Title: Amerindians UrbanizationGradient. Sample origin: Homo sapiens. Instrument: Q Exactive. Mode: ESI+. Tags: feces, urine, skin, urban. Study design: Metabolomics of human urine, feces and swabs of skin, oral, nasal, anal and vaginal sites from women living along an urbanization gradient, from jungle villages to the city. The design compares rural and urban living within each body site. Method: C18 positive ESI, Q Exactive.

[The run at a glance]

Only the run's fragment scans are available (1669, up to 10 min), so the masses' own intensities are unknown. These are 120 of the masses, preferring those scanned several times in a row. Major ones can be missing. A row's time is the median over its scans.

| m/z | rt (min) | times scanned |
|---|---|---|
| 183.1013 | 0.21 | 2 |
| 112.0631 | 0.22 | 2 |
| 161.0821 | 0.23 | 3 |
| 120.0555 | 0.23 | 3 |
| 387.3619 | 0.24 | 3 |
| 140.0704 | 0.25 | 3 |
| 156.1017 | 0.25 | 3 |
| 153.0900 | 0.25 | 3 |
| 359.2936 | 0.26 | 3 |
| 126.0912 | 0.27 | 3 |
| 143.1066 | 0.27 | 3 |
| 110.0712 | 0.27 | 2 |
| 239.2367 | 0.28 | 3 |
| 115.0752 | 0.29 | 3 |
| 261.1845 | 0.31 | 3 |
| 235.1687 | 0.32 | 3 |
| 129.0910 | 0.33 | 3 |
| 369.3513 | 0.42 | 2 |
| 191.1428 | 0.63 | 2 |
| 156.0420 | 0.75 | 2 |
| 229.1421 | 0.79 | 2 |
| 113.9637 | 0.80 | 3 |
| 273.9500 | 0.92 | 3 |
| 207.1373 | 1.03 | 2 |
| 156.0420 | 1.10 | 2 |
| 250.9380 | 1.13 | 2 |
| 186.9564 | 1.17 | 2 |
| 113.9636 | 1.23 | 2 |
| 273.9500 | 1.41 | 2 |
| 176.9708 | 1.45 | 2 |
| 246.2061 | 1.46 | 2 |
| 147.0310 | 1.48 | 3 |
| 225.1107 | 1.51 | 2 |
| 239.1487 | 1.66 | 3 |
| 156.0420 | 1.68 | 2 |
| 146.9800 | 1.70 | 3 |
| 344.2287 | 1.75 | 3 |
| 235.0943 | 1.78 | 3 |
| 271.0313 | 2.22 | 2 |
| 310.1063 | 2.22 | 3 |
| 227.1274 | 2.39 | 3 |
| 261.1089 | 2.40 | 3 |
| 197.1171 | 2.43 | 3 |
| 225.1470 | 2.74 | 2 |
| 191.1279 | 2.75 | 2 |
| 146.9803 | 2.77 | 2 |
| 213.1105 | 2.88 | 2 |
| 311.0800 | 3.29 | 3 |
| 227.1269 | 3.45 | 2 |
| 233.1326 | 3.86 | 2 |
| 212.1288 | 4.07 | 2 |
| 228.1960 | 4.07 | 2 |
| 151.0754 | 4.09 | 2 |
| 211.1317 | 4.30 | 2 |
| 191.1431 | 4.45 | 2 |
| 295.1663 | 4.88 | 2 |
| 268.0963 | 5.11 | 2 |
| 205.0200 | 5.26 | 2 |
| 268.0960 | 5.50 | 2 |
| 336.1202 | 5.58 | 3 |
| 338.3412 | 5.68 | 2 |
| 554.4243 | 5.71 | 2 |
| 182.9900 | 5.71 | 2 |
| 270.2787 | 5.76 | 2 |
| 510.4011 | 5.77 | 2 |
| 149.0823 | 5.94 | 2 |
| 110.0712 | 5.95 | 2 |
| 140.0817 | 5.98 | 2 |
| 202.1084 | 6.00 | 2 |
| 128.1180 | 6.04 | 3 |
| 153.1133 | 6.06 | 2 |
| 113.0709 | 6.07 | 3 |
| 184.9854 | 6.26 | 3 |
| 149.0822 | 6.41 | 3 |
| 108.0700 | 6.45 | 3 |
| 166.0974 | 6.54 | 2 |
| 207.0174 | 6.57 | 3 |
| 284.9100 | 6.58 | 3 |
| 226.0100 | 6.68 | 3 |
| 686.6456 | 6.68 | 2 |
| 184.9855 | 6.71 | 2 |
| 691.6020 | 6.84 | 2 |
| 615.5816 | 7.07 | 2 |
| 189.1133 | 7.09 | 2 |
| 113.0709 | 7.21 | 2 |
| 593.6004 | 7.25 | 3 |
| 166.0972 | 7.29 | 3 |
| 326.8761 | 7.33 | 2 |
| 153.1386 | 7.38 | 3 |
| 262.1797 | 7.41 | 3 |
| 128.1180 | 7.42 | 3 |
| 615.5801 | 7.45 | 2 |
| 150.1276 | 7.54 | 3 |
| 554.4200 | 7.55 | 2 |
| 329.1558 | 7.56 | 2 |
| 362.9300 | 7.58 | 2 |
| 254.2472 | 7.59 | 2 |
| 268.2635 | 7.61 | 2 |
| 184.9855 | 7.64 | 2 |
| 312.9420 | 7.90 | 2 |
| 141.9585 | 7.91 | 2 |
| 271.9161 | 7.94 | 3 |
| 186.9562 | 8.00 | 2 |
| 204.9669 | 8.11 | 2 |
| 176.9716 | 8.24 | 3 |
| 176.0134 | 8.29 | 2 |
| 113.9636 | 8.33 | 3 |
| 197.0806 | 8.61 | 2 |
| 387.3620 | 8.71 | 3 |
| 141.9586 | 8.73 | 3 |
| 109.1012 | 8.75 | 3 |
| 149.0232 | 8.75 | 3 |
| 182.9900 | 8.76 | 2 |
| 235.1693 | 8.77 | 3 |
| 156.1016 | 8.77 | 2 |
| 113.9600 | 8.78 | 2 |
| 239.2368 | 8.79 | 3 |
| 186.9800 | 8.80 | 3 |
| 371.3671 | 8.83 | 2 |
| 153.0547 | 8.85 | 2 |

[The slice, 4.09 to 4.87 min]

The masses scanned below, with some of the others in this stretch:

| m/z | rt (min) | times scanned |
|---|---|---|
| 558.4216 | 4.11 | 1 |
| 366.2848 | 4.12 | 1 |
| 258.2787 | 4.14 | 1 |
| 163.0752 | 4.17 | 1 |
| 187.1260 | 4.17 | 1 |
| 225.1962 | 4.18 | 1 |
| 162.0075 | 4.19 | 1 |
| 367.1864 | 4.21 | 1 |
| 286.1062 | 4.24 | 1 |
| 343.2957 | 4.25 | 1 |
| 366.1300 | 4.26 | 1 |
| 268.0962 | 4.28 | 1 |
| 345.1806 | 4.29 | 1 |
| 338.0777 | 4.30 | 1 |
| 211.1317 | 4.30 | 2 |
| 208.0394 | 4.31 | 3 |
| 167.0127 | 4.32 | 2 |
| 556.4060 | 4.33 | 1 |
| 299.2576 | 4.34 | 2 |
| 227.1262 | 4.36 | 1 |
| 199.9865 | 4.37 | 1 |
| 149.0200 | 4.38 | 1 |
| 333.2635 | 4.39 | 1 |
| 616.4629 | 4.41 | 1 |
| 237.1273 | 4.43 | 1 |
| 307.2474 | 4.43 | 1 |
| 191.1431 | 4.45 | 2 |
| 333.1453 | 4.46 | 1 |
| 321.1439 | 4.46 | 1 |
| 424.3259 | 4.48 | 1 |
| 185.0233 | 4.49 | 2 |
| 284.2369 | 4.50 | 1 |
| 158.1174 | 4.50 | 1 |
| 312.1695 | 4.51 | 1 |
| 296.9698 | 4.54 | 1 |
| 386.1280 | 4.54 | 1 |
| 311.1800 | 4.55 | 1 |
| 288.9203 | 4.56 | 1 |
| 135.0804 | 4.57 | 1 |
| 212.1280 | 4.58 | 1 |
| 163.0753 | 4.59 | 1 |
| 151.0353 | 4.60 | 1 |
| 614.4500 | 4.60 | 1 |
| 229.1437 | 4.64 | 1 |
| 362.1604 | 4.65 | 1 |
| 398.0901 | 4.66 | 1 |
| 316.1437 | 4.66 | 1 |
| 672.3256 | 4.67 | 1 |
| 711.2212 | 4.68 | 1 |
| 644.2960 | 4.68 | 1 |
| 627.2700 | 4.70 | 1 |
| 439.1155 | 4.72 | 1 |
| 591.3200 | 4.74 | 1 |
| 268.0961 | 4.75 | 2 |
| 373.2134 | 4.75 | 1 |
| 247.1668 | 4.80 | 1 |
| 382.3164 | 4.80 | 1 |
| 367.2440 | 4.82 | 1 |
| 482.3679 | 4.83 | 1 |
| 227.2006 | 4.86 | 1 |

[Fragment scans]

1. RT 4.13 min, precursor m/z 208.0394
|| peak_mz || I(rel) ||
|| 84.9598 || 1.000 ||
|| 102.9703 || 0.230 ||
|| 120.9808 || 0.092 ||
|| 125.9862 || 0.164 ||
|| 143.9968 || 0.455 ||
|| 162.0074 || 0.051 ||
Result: Reads as calcium adduct ion (CaC7H10N3O2+). (p = 0.80)

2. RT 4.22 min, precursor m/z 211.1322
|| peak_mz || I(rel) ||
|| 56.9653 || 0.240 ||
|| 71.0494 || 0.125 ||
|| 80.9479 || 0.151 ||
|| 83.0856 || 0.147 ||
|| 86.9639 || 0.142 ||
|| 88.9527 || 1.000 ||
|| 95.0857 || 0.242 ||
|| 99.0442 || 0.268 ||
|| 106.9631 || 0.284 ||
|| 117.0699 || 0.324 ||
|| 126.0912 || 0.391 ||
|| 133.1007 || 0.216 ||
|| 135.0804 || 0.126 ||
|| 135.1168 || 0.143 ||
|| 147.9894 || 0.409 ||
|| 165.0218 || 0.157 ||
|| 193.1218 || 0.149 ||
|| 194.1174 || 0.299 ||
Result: C12H19O3+; most likely C12H18O3 as [M+H]+. No structure assigned.

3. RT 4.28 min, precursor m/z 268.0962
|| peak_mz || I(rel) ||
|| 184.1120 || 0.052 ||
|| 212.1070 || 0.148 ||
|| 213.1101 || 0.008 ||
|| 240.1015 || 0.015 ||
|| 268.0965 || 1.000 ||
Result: Ion formula C16H14NO3+; adduct and structure open. (p = 0.99). Class: Coumarins and derivatives.
Assigned peaks: 184.1120 C13H14N+ (loss of C3O3); 212.1070 C14H14NO+ (loss of C2O2); 240.1015 C15H14NO2+ (loss of CO); 268.0965 precursor

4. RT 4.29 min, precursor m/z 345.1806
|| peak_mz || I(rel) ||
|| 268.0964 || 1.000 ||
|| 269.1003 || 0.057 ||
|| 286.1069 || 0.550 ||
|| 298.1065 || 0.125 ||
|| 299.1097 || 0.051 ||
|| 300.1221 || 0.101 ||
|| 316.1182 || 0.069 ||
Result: Best ion formula, uncertain: C19H25N2O4+. (p = 0.77).
Structure candidates for C19H21NO4 [M+NH4]+, most likely first: CCCOC(=O)c1cccc(N2C(=O)C3C4CCC(C4)C3C2=O)c1 (0.12); CC(C)OC(=O)c1cccc(N2C(=O)C3C4CCC(C4)C3C2=O)c1 (0.08); CC(C)OC(=O)c1cc2cc3c4c(c2oc1=O)CCCN4CCC3 (0.04); not listed (0.76)
Assigned peaks: 268.0964 C16H14NO3+; 286.1069 C16H16NO4+ (loss of C3H9N); 300.1221 C17H18NO4+ (loss of C2H7N)

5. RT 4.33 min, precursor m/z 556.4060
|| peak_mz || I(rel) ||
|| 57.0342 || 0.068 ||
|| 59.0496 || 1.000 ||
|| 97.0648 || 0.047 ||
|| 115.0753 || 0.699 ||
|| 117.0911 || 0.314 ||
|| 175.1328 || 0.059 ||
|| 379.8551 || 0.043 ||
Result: C27H58NO10+; most likely C27H54O10 as [M+NH4]+. No structure assigned. (p = 0.95).
Structure candidates for C27H54O10 [M+NH4]+, most likely first: CC(O)COC(C)COC(C)COC(C)COC(C)COC(C)COC(C)COC(C)COCC1CO1 (in silico) (0.11); CC(CO)OCC(C)OCC(C)OCC(C)OCC(C)OCC(C)OCC(C)OCC(C)OCC1CO1 (in silico) (0.03); not listed (0.86)
Assigned peaks: 57.0342 C3H5O+; 59.0496 C3H7O+; 97.0648 C6H9O+; 115.0753 C6H11O2+; 117.0911 C6H13O2+; 175.1328 C9H19O3+

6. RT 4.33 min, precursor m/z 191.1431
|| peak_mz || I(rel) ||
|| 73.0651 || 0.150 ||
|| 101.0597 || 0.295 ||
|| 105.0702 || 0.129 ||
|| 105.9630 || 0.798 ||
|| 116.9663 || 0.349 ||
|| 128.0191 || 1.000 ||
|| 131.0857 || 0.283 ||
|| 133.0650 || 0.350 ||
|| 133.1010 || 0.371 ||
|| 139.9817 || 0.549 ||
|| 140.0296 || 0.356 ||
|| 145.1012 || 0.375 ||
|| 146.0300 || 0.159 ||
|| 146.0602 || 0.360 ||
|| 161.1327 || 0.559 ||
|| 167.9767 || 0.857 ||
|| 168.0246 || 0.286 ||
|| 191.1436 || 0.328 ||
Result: Ion formula C13H19O+; adduct and structure open. A better scan would help confirm this. Much of the strong signal is not assigned to this ion.

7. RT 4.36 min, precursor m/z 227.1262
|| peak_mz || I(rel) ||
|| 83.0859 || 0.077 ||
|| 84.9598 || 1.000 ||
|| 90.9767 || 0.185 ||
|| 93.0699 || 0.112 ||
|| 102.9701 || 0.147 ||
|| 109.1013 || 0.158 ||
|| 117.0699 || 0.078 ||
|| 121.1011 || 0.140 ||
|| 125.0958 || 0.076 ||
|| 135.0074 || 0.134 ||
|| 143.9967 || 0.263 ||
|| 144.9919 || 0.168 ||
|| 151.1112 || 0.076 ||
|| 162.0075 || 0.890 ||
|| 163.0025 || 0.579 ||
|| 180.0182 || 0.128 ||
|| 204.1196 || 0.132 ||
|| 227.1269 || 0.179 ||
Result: Best ion formula, uncertain: C12H19O4+. A better scan would help confirm this. Much of the strong signal is not assigned to this ion.

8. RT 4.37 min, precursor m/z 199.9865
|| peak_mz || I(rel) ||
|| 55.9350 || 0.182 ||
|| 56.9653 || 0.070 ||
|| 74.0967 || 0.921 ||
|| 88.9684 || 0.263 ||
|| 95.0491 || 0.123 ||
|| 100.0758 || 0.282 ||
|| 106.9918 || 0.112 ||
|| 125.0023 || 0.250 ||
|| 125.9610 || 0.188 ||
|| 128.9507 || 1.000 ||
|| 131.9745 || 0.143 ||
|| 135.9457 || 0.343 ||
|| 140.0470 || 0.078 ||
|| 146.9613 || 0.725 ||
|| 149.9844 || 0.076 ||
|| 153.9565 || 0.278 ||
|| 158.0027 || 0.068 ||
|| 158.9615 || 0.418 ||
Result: Likely inorganic or metal-containing ion. (p = 0.80)

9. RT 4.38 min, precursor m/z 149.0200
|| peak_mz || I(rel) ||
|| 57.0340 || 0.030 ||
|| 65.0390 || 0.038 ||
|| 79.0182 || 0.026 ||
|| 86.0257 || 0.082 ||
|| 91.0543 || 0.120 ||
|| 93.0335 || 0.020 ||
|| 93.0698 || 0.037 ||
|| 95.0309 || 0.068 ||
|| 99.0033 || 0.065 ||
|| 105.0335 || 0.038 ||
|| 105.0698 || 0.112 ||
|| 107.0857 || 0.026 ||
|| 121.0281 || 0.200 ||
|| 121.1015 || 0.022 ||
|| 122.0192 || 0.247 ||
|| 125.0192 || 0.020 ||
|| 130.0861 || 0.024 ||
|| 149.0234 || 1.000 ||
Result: Small ions: 79.0182 C5H3O+, 65.0390 C5H5+, 57.0340 C3H5O+.

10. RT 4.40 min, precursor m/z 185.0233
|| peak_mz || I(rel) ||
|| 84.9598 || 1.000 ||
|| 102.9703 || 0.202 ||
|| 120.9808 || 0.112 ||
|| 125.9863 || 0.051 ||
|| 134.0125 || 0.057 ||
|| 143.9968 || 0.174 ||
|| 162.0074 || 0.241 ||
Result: Reads as calcium adduct ion (CaC5H9N2O3+). (p = 0.93)

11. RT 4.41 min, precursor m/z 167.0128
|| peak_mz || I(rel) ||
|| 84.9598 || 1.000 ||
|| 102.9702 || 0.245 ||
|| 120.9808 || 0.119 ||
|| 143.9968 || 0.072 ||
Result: Likely inorganic or metal-containing ion. (p = 0.80)

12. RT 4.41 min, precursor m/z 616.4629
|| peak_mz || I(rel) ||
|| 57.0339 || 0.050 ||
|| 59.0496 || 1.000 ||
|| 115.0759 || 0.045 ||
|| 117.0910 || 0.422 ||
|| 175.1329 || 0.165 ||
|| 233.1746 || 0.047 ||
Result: Likely PPG (10), CC(O)COC(C)COC(C)COC(C)COC(C)COC(C)COC(C)COC(C)COC(C)COC(C)CO (C30H62O11, [M+NH4]+). (p = 0.81). Class: Organooxygen compounds.
Structure candidates for C30H62O11 [M+NH4]+, most likely first: PPG (10), CC(O)COC(C)COC(C)COC(C)COC(C)COC(C)COC(C)COC(C)COC(C)COC(C)CO (0.81); CC(O)COC(C)COC(C)COC(C)COC(C)COCC(C)OCC(C)OCC(C)OCC(C)OCC(C)O (0.06); not listed (0.13)
Assigned peaks: 57.0339 C3H5O+; 59.0496 C3H7O+; 115.0759 C6H11O2+; 117.0910 C6H13O2+; 175.1329 C9H19O3+; 233.1746 C12H25O4+

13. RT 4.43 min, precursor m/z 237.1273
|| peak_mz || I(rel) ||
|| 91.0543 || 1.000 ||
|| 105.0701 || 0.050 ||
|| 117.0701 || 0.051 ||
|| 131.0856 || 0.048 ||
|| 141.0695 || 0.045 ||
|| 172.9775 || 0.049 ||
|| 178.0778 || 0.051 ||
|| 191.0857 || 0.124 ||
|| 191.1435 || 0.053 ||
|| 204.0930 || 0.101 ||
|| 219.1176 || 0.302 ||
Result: Ion formula C17H17O+; adduct and structure open. (p = 1.00).
Assigned peaks: 91.0543 C7H7+; 105.0701 C8H9+; 117.0701 C9H9+; 131.0856 C10H11+; 141.0695 C11H9+ (loss of C6H8O); 191.0857 C15H11+ (loss of C2H6O); 204.0930 C16H12+•; 219.1176 C17H15+ (loss of H2O)

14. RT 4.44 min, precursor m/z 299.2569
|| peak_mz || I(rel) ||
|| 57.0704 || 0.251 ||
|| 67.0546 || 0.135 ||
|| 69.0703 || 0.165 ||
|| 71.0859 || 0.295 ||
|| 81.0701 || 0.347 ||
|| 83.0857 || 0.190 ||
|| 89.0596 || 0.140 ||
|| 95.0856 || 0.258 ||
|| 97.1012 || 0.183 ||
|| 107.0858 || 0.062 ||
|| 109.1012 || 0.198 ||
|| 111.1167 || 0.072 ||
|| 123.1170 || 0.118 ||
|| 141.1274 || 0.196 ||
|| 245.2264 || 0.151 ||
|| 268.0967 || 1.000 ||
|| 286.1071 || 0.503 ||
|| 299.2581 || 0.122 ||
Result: C18H35O3+; most likely C18H34O3 as [M+H]+. No structure assigned. (p = 0.76).
Assigned peaks: 57.0704 C4H9+; 67.0546 C5H7+; 69.0703 C5H9+; 71.0859 C5H11+; 81.0701 C6H9+; 83.0857 C6H11+; 95.0856 C7H11+; 97.1012 C7H13+; 107.0858 C8H11+; 109.1012 C8H13+; 111.1167 C8H15+; 123.1170 C9H15+; 141.1274 C9H17O+; 245.2264 C18H29+ (loss of 3 H2O); 299.2581 precursor

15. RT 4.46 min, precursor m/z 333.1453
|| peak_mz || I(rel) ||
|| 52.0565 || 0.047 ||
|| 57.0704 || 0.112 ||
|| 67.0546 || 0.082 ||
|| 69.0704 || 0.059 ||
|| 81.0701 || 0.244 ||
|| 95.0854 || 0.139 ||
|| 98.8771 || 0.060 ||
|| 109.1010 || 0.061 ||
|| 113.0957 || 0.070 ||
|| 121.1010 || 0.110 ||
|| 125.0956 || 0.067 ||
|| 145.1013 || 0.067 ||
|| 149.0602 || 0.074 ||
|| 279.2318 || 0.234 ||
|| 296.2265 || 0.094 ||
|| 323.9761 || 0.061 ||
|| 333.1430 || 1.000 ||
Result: Small ions: 145.1013 C11H13+, 121.1010 C9H13+, 109.1010 C8H13+, 95.0854 C7H11+, 81.0701 C6H9+, 69.0704 C5H9+, 67.0546 C5H7+, 57.0704 C4H9+.

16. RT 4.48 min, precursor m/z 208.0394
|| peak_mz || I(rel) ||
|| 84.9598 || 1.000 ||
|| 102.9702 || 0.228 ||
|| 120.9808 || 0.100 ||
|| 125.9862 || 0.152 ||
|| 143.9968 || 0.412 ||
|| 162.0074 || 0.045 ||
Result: Reads as calcium adduct ion (CaC7H10N3O2+). (p = 0.80)

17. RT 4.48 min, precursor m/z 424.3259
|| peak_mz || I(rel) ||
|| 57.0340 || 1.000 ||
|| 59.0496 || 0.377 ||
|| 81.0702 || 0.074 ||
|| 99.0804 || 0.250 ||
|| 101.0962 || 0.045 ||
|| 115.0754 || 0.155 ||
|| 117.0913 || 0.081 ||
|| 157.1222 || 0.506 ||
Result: Tentatively C=CCOCC(C)OCC(C)OCC(C)OCC(C)OCC(C)OCC(C)O (C21H42O7, [M+NH4]+). (p = 0.61). Class: Organooxygen compounds.
Structure candidates for C21H42O7 [M+NH4]+, most likely first: C=CCOCC(C)OCC(C)OCC(C)OCC(C)OCC(C)OCC(C)O (0.61); C=CCOC(C)COC(C)COC(C)COC(C)COC(C)COC(C)CO (in silico) (0.03); not listed (0.36)
Assigned peaks: 57.0340 C3H5O+; 59.0496 C3H7O+; 81.0702 C6H9+; 99.0804 C6H11O+; 101.0962 C6H13O+; 115.0754 C6H11O2+; 117.0913 C6H13O2+; 157.1222 C9H17O2+

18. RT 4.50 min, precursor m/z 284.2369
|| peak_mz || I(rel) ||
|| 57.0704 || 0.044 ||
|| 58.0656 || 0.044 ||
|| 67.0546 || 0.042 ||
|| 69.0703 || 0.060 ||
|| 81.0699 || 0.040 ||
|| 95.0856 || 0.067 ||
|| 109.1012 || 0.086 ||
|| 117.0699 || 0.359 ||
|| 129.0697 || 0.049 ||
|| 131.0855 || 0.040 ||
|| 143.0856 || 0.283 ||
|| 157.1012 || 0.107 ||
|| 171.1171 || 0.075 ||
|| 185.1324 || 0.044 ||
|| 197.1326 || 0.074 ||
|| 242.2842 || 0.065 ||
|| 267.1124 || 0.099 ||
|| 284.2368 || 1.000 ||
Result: C20H30N+; most likely C20H29N as [M+H]+. No structure assigned. (p = 0.87).
Structure candidates for C20H29N [M+H]+, most likely first: CN(C)CCC=C1c2ccccc2CCC2CCCCC12 (0.28); not listed (0.72)
Assigned peaks: 57.0704 C4H9+; 58.0656 C3H8N+; 67.0546 C5H7+; 69.0703 C5H9+; 81.0699 C6H9+; 95.0856 C7H11+; 109.1012 C8H13+; 117.0699 C9H9+; 129.0697 C10H9+; 131.0855 C10H11+; 143.0856 C11H11+; 157.1012 C12H13+; 171.1171 C13H15+; 185.1324 C14H17+ (loss of C6H13N); 197.1326 C15H17+ (loss of C5H13N); 284.2368 precursor

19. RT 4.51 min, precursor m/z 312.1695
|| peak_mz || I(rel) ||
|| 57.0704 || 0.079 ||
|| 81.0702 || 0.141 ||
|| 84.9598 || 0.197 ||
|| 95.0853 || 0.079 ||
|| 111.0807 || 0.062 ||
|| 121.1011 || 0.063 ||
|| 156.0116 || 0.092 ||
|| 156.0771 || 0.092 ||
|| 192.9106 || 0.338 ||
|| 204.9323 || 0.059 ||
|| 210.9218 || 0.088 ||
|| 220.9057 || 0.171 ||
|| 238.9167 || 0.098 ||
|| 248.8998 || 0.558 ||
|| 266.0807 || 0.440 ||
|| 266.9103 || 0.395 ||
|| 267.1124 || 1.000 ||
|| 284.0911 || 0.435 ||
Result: Neutral losses: C2H7N to 267.1124. Small ions: 121.1011 C9H13+, 111.0807 C7H11O+, 95.0853 C7H11+, 81.0702 C6H9+, 57.0704 C4H9+.

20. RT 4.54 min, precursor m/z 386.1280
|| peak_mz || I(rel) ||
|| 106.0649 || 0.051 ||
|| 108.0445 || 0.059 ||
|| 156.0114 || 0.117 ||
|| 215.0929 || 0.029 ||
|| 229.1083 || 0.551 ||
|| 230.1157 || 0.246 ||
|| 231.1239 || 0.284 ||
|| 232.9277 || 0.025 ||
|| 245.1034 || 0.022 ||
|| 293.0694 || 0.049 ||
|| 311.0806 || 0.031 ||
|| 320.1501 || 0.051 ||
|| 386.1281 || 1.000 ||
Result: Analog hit: Sulfapyrazole | Cc1cc(NS(=O)(=O)c2ccc(N)cc2)n(-c2ccccc2)n1 | [M+H]+ | delta +57.0215 | +C2H3NO. Likely C18H19N5O3S, observed as [M+H]+. The link is tentative.
Assigned peaks: 106.0649 C7H8N+; 108.0445 C6H6NO+; 156.0114 C6H6NO2S+; 215.0929 C11H11N4O+; 229.1083 C12H13N4O+; 230.1157 C12H14N4O+•; 231.1239 C12H15N4O+; 293.0694 C12H13N4O3S+ (loss of C6H7N); 386.1281 precursor

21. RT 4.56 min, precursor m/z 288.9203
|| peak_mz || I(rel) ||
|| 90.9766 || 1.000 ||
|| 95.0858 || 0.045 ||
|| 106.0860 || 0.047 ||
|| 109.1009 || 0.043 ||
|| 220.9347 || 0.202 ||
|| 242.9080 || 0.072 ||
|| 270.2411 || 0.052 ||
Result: Likely inorganic or metal-containing ion. A better scan would help confirm this. (p = 0.78)

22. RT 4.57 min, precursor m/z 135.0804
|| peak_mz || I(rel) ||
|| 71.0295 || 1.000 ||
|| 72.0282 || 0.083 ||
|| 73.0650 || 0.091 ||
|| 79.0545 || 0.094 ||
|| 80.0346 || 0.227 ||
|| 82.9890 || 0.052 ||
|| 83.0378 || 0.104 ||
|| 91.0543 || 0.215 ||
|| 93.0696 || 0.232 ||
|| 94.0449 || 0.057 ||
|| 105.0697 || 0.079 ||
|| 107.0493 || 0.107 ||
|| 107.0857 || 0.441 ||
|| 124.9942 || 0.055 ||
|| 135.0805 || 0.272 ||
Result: Ion formula C9H11O+; adduct and structure open.

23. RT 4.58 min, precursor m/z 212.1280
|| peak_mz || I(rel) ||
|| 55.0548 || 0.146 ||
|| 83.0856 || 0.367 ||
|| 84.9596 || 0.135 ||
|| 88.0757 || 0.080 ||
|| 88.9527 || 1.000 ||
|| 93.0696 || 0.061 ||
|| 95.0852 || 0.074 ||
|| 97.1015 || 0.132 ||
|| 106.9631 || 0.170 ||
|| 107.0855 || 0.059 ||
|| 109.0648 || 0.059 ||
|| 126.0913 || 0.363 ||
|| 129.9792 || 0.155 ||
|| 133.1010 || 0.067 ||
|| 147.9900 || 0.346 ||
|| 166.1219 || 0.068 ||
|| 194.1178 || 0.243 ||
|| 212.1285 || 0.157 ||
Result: Best ion formula, uncertain: C11H18NO3+.

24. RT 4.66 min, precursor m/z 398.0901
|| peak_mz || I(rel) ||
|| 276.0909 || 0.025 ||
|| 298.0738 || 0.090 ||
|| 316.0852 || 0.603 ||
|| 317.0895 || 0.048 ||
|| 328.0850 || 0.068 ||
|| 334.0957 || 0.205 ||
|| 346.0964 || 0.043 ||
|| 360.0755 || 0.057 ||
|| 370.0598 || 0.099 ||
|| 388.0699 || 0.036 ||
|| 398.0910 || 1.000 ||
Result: Precursor ion composition C17H20NO8S+; no structure assigned.
Assigned peaks: 298.0738 C13H16NO5S+; 316.0852 C13H18NO6S+ (loss of C4H2O2); 328.0850 C14H18NO6S+ (loss of C3H2O2); 360.0755 C14H18NO8S+ (loss of C3H2); 370.0598 C15H16NO8S+ (loss of C2H4); 398.0910 precursor

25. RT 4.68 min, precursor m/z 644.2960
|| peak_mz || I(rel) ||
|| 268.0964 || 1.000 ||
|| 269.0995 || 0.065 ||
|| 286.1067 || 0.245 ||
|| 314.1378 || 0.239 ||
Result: Ion formula C36H42N3O8+; adduct and structure open. This ion alone may not settle the call. (p = 0.91).
Assigned peaks: 268.0964 C16H14NO3+; 286.1067 C16H16NO4+; 314.1378 C18H20NO4+

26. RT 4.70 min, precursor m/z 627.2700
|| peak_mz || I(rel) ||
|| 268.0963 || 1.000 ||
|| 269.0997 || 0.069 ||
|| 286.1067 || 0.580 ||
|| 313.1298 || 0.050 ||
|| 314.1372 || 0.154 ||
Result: Ion formula C36H39N2O8+; adduct and structure open. (p = 0.99). Class: Coumarins and derivatives.
Assigned peaks: 268.0963 C16H14NO3+; 286.1067 C16H16NO4+; 313.1298 C15H21O7+; 314.1372 C18H20NO4+

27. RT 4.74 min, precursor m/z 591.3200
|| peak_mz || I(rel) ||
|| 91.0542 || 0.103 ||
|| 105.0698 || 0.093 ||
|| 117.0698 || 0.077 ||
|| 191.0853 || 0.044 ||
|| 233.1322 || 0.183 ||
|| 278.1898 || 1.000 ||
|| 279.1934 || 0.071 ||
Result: Best ion formula, uncertain: C38H43N2O4+. (p = 0.71).
Assigned peaks: 91.0542 C7H7+; 105.0698 C8H9+; 117.0698 C9H9+; 191.0853 C15H11+; 233.1322 C18H17+; 278.1898 C20H24N+

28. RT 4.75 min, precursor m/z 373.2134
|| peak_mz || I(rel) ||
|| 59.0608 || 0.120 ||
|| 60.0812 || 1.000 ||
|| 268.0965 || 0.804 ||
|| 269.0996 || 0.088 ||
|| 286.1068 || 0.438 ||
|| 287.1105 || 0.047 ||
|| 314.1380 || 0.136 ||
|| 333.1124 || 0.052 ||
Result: Small ions: 60.0812 C3H10N+, 59.0608 C2H7N2+. Tentative formulas, best first: C21H29N2O4+, score 0.08.

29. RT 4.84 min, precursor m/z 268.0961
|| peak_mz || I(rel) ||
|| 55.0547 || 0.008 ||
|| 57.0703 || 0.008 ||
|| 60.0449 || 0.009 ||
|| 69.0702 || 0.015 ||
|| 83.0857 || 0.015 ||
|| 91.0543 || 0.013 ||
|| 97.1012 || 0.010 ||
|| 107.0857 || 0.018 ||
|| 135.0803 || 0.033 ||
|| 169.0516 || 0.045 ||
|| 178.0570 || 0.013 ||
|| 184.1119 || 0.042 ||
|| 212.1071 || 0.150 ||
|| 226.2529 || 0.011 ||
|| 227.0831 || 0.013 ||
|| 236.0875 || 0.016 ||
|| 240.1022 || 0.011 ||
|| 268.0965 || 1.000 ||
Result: Best ion formula, uncertain: C16H14NO3+. (p = 0.67).
Structure candidates, most likely first: Coumarin 343, O=C(O)c1cc2cc3c4c(c2oc1=O)CCCN4CCC3 as [M+H-H2O]+ (0.44); Cc1cc(=O)oc2c1c(=O)n1c3c(cccc23)CCC1 as [M+H]+ (0.04); not listed (0.52)
Assigned peaks: 55.0547 C4H7+; 60.0449 C2H6NO+; 91.0543 C7H7+; 169.0516 C11H7NO+•; 184.1119 C13H14N+ (loss of C3O3); 212.1071 C14H14NO+ (loss of C2O2); 240.1022 C15H14NO2+ (loss of CO); 268.0965 precursor

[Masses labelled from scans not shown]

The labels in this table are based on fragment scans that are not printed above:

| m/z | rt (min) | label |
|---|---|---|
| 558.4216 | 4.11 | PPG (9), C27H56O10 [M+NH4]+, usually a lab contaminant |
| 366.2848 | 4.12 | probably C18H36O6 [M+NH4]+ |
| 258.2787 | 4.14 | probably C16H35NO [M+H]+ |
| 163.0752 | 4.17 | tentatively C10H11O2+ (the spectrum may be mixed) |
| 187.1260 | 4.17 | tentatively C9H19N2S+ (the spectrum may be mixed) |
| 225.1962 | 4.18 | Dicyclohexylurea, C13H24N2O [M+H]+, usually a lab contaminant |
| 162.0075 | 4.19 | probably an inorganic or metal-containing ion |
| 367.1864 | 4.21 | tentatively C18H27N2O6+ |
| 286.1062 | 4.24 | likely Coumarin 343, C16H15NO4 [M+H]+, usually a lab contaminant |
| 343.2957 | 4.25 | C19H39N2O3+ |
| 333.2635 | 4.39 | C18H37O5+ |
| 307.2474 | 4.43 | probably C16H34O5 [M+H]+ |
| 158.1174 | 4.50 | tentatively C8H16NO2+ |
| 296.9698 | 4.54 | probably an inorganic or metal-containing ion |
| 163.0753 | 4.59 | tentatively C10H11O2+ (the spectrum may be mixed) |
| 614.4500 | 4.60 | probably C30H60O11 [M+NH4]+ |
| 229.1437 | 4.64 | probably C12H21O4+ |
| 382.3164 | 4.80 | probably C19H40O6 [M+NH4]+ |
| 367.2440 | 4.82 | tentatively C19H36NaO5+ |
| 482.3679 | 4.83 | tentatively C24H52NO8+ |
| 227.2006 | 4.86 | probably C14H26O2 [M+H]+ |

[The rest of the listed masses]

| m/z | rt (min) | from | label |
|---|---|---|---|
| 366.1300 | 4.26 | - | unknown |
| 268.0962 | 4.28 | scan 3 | C16H14NO3+ |
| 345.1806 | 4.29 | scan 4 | tentatively C19H25N2O4+ |
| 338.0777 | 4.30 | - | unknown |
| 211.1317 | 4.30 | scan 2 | probably C12H18O3 [M+H]+ |
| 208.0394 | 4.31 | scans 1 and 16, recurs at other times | probably a calcium adduct ion (perhaps background, or a peak's tail) |
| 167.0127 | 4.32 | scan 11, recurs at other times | probably an inorganic or metal-containing ion (perhaps background, or a peak's tail) |
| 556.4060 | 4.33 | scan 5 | probably C27H54O10 [M+NH4]+ |
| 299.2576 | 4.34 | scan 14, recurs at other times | probably C18H34O3 [M+H]+ (perhaps background, or a peak's tail) |
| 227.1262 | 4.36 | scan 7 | tentatively C12H19O4+ (the spectrum may be mixed) |
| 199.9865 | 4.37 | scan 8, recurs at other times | probably an inorganic or metal-containing ion (perhaps background, or a peak's tail) |
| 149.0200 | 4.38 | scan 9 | unknown |
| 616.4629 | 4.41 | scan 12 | likely PPG (10), C30H62O11 [M+NH4]+, usually a lab contaminant |
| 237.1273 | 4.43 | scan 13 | C17H17O+ |
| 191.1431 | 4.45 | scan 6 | probably C13H19O+ (the spectrum may be mixed) |
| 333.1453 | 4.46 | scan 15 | unknown |
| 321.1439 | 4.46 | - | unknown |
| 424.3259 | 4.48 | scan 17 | tentatively C=CCOCC(C)OCC(C)OCC(C)OCC(C)OCC(C)OCC(C)O, C21H42O7 [M+NH4]+, usually a lab contaminant |
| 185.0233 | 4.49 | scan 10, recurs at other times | probably a calcium adduct ion (perhaps background, or a peak's tail) |
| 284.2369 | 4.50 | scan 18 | probably C20H29N [M+H]+ |
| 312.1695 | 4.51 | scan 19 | unknown |
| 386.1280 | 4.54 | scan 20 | probably C18H19N5O3S [M+H]+ |
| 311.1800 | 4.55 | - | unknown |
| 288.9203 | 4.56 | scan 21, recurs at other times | probably an inorganic or metal-containing ion (perhaps background, or a peak's tail) |
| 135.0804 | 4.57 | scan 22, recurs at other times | probably C9H11O+ (perhaps background, or a peak's tail) |
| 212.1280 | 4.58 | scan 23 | tentatively C11H18NO3+ |
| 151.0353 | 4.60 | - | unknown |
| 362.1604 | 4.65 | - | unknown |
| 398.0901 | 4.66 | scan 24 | C17H20NO8S+ |
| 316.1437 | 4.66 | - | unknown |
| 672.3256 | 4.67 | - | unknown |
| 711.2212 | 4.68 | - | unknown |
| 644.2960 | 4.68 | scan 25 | probably C36H42N3O8+ |
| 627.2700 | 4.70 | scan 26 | C36H39N2O8+ |
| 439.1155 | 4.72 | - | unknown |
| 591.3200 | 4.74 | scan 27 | tentatively C38H43N2O4+ |
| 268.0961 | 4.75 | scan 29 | tentatively C16H14NO3+ |
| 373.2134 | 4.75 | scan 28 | unknown |
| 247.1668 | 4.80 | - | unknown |